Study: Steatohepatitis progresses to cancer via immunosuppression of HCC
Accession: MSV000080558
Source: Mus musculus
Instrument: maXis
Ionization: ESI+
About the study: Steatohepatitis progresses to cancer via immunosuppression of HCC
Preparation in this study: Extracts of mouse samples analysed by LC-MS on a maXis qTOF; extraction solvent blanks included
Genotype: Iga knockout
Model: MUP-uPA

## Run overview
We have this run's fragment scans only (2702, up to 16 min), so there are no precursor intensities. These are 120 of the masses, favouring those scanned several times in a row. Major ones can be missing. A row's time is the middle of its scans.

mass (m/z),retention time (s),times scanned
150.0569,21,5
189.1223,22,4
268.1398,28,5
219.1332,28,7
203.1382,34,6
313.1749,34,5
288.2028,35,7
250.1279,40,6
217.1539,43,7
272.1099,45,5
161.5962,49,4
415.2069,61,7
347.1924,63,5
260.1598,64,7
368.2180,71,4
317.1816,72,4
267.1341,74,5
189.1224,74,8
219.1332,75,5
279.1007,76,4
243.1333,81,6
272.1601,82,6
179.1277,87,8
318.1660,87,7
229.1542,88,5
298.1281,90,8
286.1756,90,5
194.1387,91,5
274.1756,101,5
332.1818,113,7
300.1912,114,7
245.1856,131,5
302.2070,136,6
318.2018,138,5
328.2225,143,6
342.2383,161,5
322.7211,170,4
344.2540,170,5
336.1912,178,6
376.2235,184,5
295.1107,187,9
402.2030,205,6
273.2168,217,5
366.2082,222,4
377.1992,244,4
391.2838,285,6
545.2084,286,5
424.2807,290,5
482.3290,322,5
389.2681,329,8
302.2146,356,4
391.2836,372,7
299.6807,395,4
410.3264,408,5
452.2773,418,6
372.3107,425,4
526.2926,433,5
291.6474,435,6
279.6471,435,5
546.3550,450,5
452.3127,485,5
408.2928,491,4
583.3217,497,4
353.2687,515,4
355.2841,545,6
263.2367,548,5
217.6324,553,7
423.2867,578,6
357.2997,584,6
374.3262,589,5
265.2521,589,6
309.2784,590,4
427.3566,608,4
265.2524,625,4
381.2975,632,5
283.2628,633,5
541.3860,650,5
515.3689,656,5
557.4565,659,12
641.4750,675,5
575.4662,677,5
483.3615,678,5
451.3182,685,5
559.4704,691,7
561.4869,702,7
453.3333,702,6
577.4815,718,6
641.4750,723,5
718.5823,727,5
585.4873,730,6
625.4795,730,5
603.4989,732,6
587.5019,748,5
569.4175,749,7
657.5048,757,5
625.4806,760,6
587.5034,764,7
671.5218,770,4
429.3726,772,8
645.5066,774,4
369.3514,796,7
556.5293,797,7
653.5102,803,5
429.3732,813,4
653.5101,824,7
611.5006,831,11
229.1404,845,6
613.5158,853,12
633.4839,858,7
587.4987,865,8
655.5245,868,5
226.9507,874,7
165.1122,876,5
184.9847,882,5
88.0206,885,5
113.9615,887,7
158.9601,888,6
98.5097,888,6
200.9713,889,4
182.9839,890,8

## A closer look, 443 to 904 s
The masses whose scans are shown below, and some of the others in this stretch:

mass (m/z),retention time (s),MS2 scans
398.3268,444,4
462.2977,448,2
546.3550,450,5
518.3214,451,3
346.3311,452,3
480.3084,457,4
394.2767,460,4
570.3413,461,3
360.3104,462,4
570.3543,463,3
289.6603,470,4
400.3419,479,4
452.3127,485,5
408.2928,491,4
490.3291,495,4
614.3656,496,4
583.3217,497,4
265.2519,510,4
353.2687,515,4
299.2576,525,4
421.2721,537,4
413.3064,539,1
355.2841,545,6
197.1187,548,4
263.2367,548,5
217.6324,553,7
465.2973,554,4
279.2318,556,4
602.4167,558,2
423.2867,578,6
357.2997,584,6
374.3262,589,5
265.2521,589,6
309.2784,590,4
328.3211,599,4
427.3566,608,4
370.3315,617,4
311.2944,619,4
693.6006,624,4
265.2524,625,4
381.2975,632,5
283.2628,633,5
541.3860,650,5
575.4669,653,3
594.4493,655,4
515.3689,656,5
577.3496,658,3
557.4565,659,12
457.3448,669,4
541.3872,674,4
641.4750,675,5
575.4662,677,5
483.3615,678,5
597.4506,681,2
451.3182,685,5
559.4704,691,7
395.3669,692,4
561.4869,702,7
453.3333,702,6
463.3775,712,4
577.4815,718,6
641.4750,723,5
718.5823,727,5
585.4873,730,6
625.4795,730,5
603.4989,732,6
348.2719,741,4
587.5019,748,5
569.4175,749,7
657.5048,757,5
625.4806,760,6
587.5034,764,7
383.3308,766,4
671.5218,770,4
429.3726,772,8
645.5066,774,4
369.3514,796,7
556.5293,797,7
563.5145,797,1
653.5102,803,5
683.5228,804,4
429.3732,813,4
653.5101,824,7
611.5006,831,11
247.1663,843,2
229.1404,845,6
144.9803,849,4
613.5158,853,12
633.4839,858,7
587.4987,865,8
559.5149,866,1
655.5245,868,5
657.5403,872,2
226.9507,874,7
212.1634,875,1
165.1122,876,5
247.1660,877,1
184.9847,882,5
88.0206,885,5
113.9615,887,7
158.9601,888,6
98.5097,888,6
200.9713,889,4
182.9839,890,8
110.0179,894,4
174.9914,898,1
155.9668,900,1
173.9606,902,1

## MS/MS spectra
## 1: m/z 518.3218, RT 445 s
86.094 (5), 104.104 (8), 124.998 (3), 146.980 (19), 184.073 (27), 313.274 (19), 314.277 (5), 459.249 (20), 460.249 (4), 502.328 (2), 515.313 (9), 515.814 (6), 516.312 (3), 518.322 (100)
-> Ion formula C24H50NNaO7P+; adduct and structure open. Class: Glycerophospholipids. A better scan would help confirm this.
Peak assignments:
  m/z 518.322 C24H50NNaO7P+ (precursor)
  m/z 313.274 C19H37O3+
  m/z 146.980 C2H5NaO4P+

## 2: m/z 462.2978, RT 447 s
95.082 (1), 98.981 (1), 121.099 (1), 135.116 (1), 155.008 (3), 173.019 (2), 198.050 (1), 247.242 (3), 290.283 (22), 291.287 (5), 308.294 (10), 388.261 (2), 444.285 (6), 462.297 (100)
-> Likely the lipid LPE O-18:3 (C23H44NO6P, [M+H]+).
Peak assignments:
  m/z 462.297 C23H45NO6P+ (precursor)
  m/z 444.285 C23H43NO5P+ loss of H2O
  m/z 308.294 C20H38NO+ loss of C3H7O5P
  m/z 290.283 C20H36N+ loss of C3H9O6P
  m/z 247.242 C18H31+
  m/z 173.019 C3H10O6P+
  m/z 135.116 C10H15+

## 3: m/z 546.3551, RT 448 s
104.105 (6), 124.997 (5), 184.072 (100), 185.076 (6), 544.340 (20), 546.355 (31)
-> Likely the lipid LPC 20:3 (C28H52NO7P, [M+H]+).
Peak assignments:
  m/z 546.355 C28H53NO7P+ (precursor)
  m/z 184.072 C5H15NO4P+

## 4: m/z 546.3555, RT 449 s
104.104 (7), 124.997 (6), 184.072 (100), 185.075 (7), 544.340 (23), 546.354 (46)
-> Likely formula C28H52NO7P ([M+H]+, ion C28H53NO7P+). Class: Glycerophospholipids. A better scan would help confirm this.
Peak assignments:
  m/z 546.354 C28H53NO7P+ (precursor)
  m/z 184.072 C5H15NO4P+

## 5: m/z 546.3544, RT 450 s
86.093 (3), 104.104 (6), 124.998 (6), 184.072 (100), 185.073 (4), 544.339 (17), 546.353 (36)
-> Likely the lipid LPC 20:3 (C28H52NO7P, [M+H]+).
Peak assignments:
  m/z 546.353 C28H53NO7P+ (precursor)
  m/z 184.072 C5H15NO4P+

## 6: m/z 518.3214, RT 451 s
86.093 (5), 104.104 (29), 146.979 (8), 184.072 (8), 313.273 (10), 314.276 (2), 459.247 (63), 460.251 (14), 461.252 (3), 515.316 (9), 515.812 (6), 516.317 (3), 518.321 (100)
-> Likely the lipid LPC 16:0 (C24H50NO7P, [M+Na]+). A better scan would help confirm this.
Peak assignments:
  m/z 459.247 C21H41NaO7P+ loss of C3H9N
  m/z 313.273 C19H37O3+

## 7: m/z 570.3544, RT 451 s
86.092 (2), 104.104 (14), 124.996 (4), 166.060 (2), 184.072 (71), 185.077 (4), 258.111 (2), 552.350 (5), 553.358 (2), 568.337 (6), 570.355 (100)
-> Likely formula C30H52NO7P ([M+H]+, ion C30H53NO7P+). Class: Glycerophospholipids. A better scan would help confirm this.
Peak assignments:
  m/z 570.355 C30H53NO7P+ (precursor)
  m/z 184.072 C5H15NO4P+

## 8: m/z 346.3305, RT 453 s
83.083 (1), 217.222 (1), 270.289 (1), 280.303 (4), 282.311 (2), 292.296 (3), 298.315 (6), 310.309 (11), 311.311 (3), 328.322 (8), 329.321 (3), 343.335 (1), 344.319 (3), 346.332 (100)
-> Best ion formula, uncertain: C20H44NO3+.

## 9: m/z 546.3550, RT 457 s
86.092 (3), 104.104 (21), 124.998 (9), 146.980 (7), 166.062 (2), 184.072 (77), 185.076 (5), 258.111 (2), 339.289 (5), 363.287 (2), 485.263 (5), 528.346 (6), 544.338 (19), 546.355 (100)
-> Likely the lipid LPC 20:3 (C28H52NO7P, [M+H]+). A better scan would help confirm this.
Peak assignments:
  m/z 546.355 C28H53NO7P+ (precursor)
  m/z 339.289 C21H39O3+
  m/z 184.072 C5H15NO4P+

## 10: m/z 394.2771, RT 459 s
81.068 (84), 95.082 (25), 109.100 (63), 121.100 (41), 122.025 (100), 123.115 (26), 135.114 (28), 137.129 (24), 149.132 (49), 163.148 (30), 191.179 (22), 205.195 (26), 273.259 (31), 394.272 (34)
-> Ion formula C23H40NO2S+; adduct and structure open. A better scan would help confirm this.

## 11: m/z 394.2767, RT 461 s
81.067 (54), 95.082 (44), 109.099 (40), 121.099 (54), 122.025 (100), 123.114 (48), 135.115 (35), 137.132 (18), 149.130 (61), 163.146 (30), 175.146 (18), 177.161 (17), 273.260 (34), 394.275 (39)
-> Ion formula C23H40NO2S+; adduct and structure open. A better scan would help confirm this. Some main peaks are unassigned, so the spectrum may be mixed.

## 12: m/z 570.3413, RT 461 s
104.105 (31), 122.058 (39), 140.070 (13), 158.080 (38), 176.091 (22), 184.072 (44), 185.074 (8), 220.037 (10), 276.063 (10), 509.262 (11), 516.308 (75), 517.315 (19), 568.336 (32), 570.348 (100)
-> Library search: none. Formula: undetermined. Mass differences fit 3 H2O to 516.308. Low-mass fragments fit 140.070 C7H10NO2+.

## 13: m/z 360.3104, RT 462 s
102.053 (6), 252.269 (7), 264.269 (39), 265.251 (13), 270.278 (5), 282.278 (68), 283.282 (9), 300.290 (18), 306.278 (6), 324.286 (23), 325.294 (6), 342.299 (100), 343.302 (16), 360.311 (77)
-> Tentatively the lipid Cer 20:0;O3 (C20H41NO4, [M+H]+).
Peak assignments:
  m/z 360.311 C20H42NO4+ (precursor)
  m/z 342.299 C20H40NO3+ loss of H2O
  m/z 306.278 C20H36NO+ loss of 3 H2O
  m/z 282.278 C18H36NO+ loss of C2H6O3
  m/z 270.278 C17H36NO+ loss of C3H6O3
  m/z 265.251 C18H33O+
  m/z 264.269 C18H34N+

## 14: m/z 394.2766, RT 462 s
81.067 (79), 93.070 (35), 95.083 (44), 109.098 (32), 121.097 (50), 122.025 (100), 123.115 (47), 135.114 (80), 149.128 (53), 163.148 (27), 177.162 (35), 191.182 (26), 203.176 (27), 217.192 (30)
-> Ion formula C23H40NO2S+; adduct and structure open. A better scan would help confirm this. Some main peaks are unassigned, so the spectrum may be mixed.

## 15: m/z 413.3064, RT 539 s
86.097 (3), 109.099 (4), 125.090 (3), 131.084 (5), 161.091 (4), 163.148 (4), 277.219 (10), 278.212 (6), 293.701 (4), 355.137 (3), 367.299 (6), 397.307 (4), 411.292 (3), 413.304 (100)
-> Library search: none. Formula: undetermined. Mass differences fit CH2O2 to 367.299. Low-mass fragments fit 161.091 C6H13N2O3+, 131.084 C10H11+.

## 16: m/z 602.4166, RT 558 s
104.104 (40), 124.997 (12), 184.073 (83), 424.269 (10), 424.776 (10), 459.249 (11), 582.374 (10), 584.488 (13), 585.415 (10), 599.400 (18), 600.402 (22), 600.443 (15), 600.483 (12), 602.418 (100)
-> Likely the lipid LPC 24:3 (C32H60NO7P, [M+H]+).

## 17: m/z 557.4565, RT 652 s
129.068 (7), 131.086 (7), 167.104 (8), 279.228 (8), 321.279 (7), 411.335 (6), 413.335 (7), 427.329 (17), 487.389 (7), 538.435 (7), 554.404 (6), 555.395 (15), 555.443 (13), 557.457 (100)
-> Best ion formula, uncertain: C36H61O4+. A better scan would help confirm this.

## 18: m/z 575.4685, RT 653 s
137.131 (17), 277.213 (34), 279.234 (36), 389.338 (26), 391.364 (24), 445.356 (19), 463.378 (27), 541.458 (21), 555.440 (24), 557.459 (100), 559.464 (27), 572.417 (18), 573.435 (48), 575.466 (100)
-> Best ion formula, uncertain: C36H63O5+. A better scan would help confirm this.

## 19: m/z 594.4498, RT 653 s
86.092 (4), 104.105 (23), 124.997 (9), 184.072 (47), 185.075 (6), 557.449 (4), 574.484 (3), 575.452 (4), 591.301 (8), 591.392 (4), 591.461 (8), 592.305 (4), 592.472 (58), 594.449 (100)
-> Ion formula C31H65NO7P+; adduct and structure open. A better scan would help confirm this.

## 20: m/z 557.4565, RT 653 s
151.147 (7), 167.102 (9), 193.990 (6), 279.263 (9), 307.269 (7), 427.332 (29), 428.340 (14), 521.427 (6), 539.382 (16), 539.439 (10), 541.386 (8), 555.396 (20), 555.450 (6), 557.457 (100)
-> Best ion formula, uncertain: C36H61O4+.

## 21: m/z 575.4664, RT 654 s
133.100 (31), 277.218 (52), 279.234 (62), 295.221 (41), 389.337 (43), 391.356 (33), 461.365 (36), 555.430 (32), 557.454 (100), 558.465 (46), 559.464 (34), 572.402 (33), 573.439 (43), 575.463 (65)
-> Best ion formula, uncertain: C36H63O5+.

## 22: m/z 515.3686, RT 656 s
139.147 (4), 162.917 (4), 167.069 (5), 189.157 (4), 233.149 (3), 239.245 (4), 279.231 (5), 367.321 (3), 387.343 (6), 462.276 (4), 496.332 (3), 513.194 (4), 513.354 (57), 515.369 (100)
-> Best ion formula, uncertain: C30H52NaO5+. A better scan would help confirm this.

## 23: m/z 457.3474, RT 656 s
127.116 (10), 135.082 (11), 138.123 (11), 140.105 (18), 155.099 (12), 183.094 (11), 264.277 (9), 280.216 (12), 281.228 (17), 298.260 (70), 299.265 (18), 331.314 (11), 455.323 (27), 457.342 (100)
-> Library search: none. Formula: undetermined.

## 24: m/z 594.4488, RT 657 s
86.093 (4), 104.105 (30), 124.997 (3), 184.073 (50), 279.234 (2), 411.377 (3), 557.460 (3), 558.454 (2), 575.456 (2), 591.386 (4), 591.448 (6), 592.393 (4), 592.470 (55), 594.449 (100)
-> Ion formula C31H65NO7P+; adduct and structure open.

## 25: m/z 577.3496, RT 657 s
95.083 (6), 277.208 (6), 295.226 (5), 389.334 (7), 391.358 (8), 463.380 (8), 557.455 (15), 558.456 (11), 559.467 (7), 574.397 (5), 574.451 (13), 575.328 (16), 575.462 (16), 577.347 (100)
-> Best ion formula, uncertain: C34H50NaO6+. Another ion of the same compound would help confirm this.

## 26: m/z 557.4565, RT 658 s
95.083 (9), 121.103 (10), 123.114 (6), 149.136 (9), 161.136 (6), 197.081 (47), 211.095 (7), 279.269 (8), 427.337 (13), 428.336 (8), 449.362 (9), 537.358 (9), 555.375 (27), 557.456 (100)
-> Best ion formula, uncertain: C36H61O4+.

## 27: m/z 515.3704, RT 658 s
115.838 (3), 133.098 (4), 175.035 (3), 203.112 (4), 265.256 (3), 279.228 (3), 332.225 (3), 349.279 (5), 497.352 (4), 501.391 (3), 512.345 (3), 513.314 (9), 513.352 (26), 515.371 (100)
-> Best ion formula, uncertain: C30H52NaO5+.

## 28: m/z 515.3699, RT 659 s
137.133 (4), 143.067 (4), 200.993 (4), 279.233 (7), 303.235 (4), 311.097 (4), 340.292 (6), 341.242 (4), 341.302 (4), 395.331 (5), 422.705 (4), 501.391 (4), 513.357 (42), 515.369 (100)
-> Best ion formula, uncertain: C30H52NaO5+. A better scan would help confirm this.

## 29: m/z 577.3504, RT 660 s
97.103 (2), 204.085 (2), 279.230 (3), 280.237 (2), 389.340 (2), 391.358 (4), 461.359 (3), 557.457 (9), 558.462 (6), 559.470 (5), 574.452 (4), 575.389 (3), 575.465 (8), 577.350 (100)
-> Best ion formula, uncertain: C34H50NaO6+. Another ion of the same compound would help confirm this.

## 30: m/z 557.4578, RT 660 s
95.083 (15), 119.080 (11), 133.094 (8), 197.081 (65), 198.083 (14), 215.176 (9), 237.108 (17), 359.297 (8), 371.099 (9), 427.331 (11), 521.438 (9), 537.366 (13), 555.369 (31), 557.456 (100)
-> Best ion formula, uncertain: C36H61O4+. A better scan would help confirm this.

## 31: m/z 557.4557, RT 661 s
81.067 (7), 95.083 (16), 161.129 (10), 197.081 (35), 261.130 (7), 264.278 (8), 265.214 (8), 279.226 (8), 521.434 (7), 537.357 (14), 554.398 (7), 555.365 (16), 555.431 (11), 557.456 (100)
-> Best ion formula, uncertain: C36H61O4+.

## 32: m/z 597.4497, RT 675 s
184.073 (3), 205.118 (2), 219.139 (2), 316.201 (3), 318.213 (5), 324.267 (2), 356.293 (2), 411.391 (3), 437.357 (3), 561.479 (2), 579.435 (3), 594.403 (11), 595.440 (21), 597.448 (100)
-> Best ion formula, uncertain: C36H62NaO5+. Another ion of the same compound would help confirm this.

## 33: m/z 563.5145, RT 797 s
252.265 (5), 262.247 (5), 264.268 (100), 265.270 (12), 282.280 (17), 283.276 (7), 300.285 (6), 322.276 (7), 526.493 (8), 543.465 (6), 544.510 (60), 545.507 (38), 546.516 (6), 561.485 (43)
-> Tentatively the lipid Cer 35:4;O2 (C35H63NO3, [M+NH4]+).

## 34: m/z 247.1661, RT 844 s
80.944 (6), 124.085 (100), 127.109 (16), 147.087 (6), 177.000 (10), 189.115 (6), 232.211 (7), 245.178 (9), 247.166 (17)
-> Best ion formula, uncertain: C12H19N6+. A better scan would help confirm this. Some main peaks are unassigned, so the spectrum may be mixed.

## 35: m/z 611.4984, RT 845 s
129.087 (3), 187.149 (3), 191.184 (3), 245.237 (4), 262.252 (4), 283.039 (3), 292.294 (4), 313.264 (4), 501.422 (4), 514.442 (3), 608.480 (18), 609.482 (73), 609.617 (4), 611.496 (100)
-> Best ion formula, uncertain: C38H68NaO4+. Another ion of the same compound would help confirm this.

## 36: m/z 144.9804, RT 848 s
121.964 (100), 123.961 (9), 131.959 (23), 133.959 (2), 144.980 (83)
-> Likely inorganic or metal-containing ion.

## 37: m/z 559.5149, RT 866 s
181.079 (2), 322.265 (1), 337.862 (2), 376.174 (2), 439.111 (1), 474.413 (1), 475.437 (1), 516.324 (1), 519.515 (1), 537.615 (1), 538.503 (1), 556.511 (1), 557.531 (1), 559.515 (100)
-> Ion formula C34H68N2NaO2+; adduct and structure open. Another ion of the same compound would help confirm this.

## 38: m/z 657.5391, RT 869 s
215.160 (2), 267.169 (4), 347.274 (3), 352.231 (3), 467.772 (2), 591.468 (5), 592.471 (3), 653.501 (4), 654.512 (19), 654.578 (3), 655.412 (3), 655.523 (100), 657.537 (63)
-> Likely inorganic or metal-containing ion.

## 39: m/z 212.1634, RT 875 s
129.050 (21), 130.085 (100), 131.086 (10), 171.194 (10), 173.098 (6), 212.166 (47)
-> Ion formula C12H22NO2+; adduct and structure open. A better scan would help confirm this. Some main peaks are unassigned, so the spectrum may be mixed.

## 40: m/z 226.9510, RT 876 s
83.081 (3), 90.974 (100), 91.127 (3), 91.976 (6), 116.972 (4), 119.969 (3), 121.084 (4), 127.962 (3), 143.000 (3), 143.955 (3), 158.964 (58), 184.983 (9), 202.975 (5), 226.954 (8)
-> Likely salt cluster ion.

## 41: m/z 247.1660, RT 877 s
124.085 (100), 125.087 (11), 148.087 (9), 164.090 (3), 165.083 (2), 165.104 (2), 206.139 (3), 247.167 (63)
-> Best ion formula, uncertain: C12H19N6+. A better scan would help confirm this. Some main peaks are unassigned, so the spectrum may be mixed.

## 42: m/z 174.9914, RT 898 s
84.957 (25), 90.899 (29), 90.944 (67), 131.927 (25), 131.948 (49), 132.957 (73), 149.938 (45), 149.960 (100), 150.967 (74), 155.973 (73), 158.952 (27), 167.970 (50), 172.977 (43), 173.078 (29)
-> Likely inorganic or metal-containing ion.

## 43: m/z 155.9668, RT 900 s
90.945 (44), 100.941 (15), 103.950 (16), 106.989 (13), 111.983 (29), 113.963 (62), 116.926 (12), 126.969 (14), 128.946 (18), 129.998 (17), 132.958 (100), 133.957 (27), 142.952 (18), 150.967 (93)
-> Likely inorganic or metal-containing ion.

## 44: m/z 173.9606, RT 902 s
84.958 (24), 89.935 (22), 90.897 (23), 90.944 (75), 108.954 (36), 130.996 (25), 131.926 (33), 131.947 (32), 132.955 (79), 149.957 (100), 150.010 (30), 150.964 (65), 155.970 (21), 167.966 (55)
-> Likely inorganic or metal-containing ion.

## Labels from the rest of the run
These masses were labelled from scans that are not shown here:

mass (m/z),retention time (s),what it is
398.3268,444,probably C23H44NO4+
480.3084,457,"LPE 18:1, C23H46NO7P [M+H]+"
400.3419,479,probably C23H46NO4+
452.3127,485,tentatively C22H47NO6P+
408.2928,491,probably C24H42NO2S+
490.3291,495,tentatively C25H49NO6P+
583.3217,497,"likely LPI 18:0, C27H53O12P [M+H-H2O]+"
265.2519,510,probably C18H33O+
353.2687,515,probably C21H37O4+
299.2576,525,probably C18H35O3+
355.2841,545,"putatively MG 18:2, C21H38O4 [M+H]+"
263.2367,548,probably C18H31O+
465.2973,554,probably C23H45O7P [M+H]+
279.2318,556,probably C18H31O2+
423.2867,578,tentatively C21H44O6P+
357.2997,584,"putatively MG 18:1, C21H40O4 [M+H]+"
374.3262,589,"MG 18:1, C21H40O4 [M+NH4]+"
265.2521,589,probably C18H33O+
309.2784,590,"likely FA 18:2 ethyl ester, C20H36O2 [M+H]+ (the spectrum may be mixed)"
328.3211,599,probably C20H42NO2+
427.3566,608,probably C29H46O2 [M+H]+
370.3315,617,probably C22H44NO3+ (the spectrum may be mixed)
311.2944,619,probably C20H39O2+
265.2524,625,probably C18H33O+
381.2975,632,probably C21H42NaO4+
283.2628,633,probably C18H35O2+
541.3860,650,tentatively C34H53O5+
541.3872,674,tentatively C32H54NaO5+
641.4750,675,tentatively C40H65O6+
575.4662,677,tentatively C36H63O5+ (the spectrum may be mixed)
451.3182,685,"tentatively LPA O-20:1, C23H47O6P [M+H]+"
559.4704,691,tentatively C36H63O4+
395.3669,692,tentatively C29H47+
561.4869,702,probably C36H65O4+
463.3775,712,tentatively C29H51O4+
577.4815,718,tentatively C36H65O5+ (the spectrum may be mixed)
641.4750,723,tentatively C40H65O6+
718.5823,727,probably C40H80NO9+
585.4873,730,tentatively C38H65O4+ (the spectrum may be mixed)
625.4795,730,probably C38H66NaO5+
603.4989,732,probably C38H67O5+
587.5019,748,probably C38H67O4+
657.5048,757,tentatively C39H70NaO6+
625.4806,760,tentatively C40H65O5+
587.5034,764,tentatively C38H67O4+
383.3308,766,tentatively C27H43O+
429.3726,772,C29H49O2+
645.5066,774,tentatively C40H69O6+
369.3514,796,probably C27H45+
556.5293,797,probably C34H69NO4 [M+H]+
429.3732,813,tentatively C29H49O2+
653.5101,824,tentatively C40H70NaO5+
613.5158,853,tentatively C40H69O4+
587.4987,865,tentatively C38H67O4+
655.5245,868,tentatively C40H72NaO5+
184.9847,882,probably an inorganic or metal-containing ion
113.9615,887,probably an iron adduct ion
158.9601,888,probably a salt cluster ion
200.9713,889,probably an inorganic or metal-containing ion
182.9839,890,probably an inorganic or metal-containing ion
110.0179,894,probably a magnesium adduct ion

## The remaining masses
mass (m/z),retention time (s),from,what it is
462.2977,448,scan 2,"likely LPE O-18:3, C23H44NO6P [M+H]+"
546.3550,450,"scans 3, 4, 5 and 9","likely LPC 20:3, C28H52NO7P [M+H]+"
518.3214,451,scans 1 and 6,"likely LPC 16:0, C24H50NO7P [M+Na]+"
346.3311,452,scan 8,tentatively C20H44NO3+
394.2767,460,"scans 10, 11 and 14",probably C23H40NO2S+
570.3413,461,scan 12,unassigned
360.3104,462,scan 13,"tentatively Cer 20:0;O3, C20H41NO4 [M+H]+"
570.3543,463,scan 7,probably C30H52NO7P [M+H]+
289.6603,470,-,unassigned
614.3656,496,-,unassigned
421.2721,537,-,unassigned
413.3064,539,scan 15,unassigned
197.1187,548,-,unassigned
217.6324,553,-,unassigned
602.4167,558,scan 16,"likely LPC 24:3, C32H60NO7P [M+H]+"
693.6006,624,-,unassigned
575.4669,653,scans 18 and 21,tentatively C36H63O5+
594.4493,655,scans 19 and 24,probably C31H65NO7P+
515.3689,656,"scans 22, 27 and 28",tentatively C30H52NaO5+
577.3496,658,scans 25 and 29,tentatively C34H50NaO6+
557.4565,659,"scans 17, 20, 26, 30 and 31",tentatively C36H61O4+
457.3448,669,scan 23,unassigned
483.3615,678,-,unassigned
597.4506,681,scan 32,tentatively C36H62NaO5+
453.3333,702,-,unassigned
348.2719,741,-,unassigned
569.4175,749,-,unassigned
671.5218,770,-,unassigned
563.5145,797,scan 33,"tentatively Cer 35:4;O2, C35H63NO3 [M+NH4]+"
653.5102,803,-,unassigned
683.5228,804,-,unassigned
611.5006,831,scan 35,tentatively C38H68NaO4+
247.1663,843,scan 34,tentatively C12H19N6+ (the spectrum may be mixed)
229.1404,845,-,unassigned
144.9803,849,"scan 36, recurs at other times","probably an inorganic or metal-containing ion (perhaps background, or a peak's tail)"
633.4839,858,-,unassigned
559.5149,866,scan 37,probably C34H68N2NaO2+
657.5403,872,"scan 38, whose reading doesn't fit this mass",unassigned
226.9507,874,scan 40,probably a salt cluster ion
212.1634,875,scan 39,probably C12H22NO2+ (the spectrum may be mixed)
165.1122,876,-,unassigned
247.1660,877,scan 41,tentatively C12H19N6+ (the spectrum may be mixed)
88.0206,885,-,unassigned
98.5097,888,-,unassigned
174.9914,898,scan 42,probably an inorganic or metal-containing ion
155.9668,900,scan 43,probably an inorganic or metal-containing ion
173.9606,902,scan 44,probably an inorganic or metal-containing ion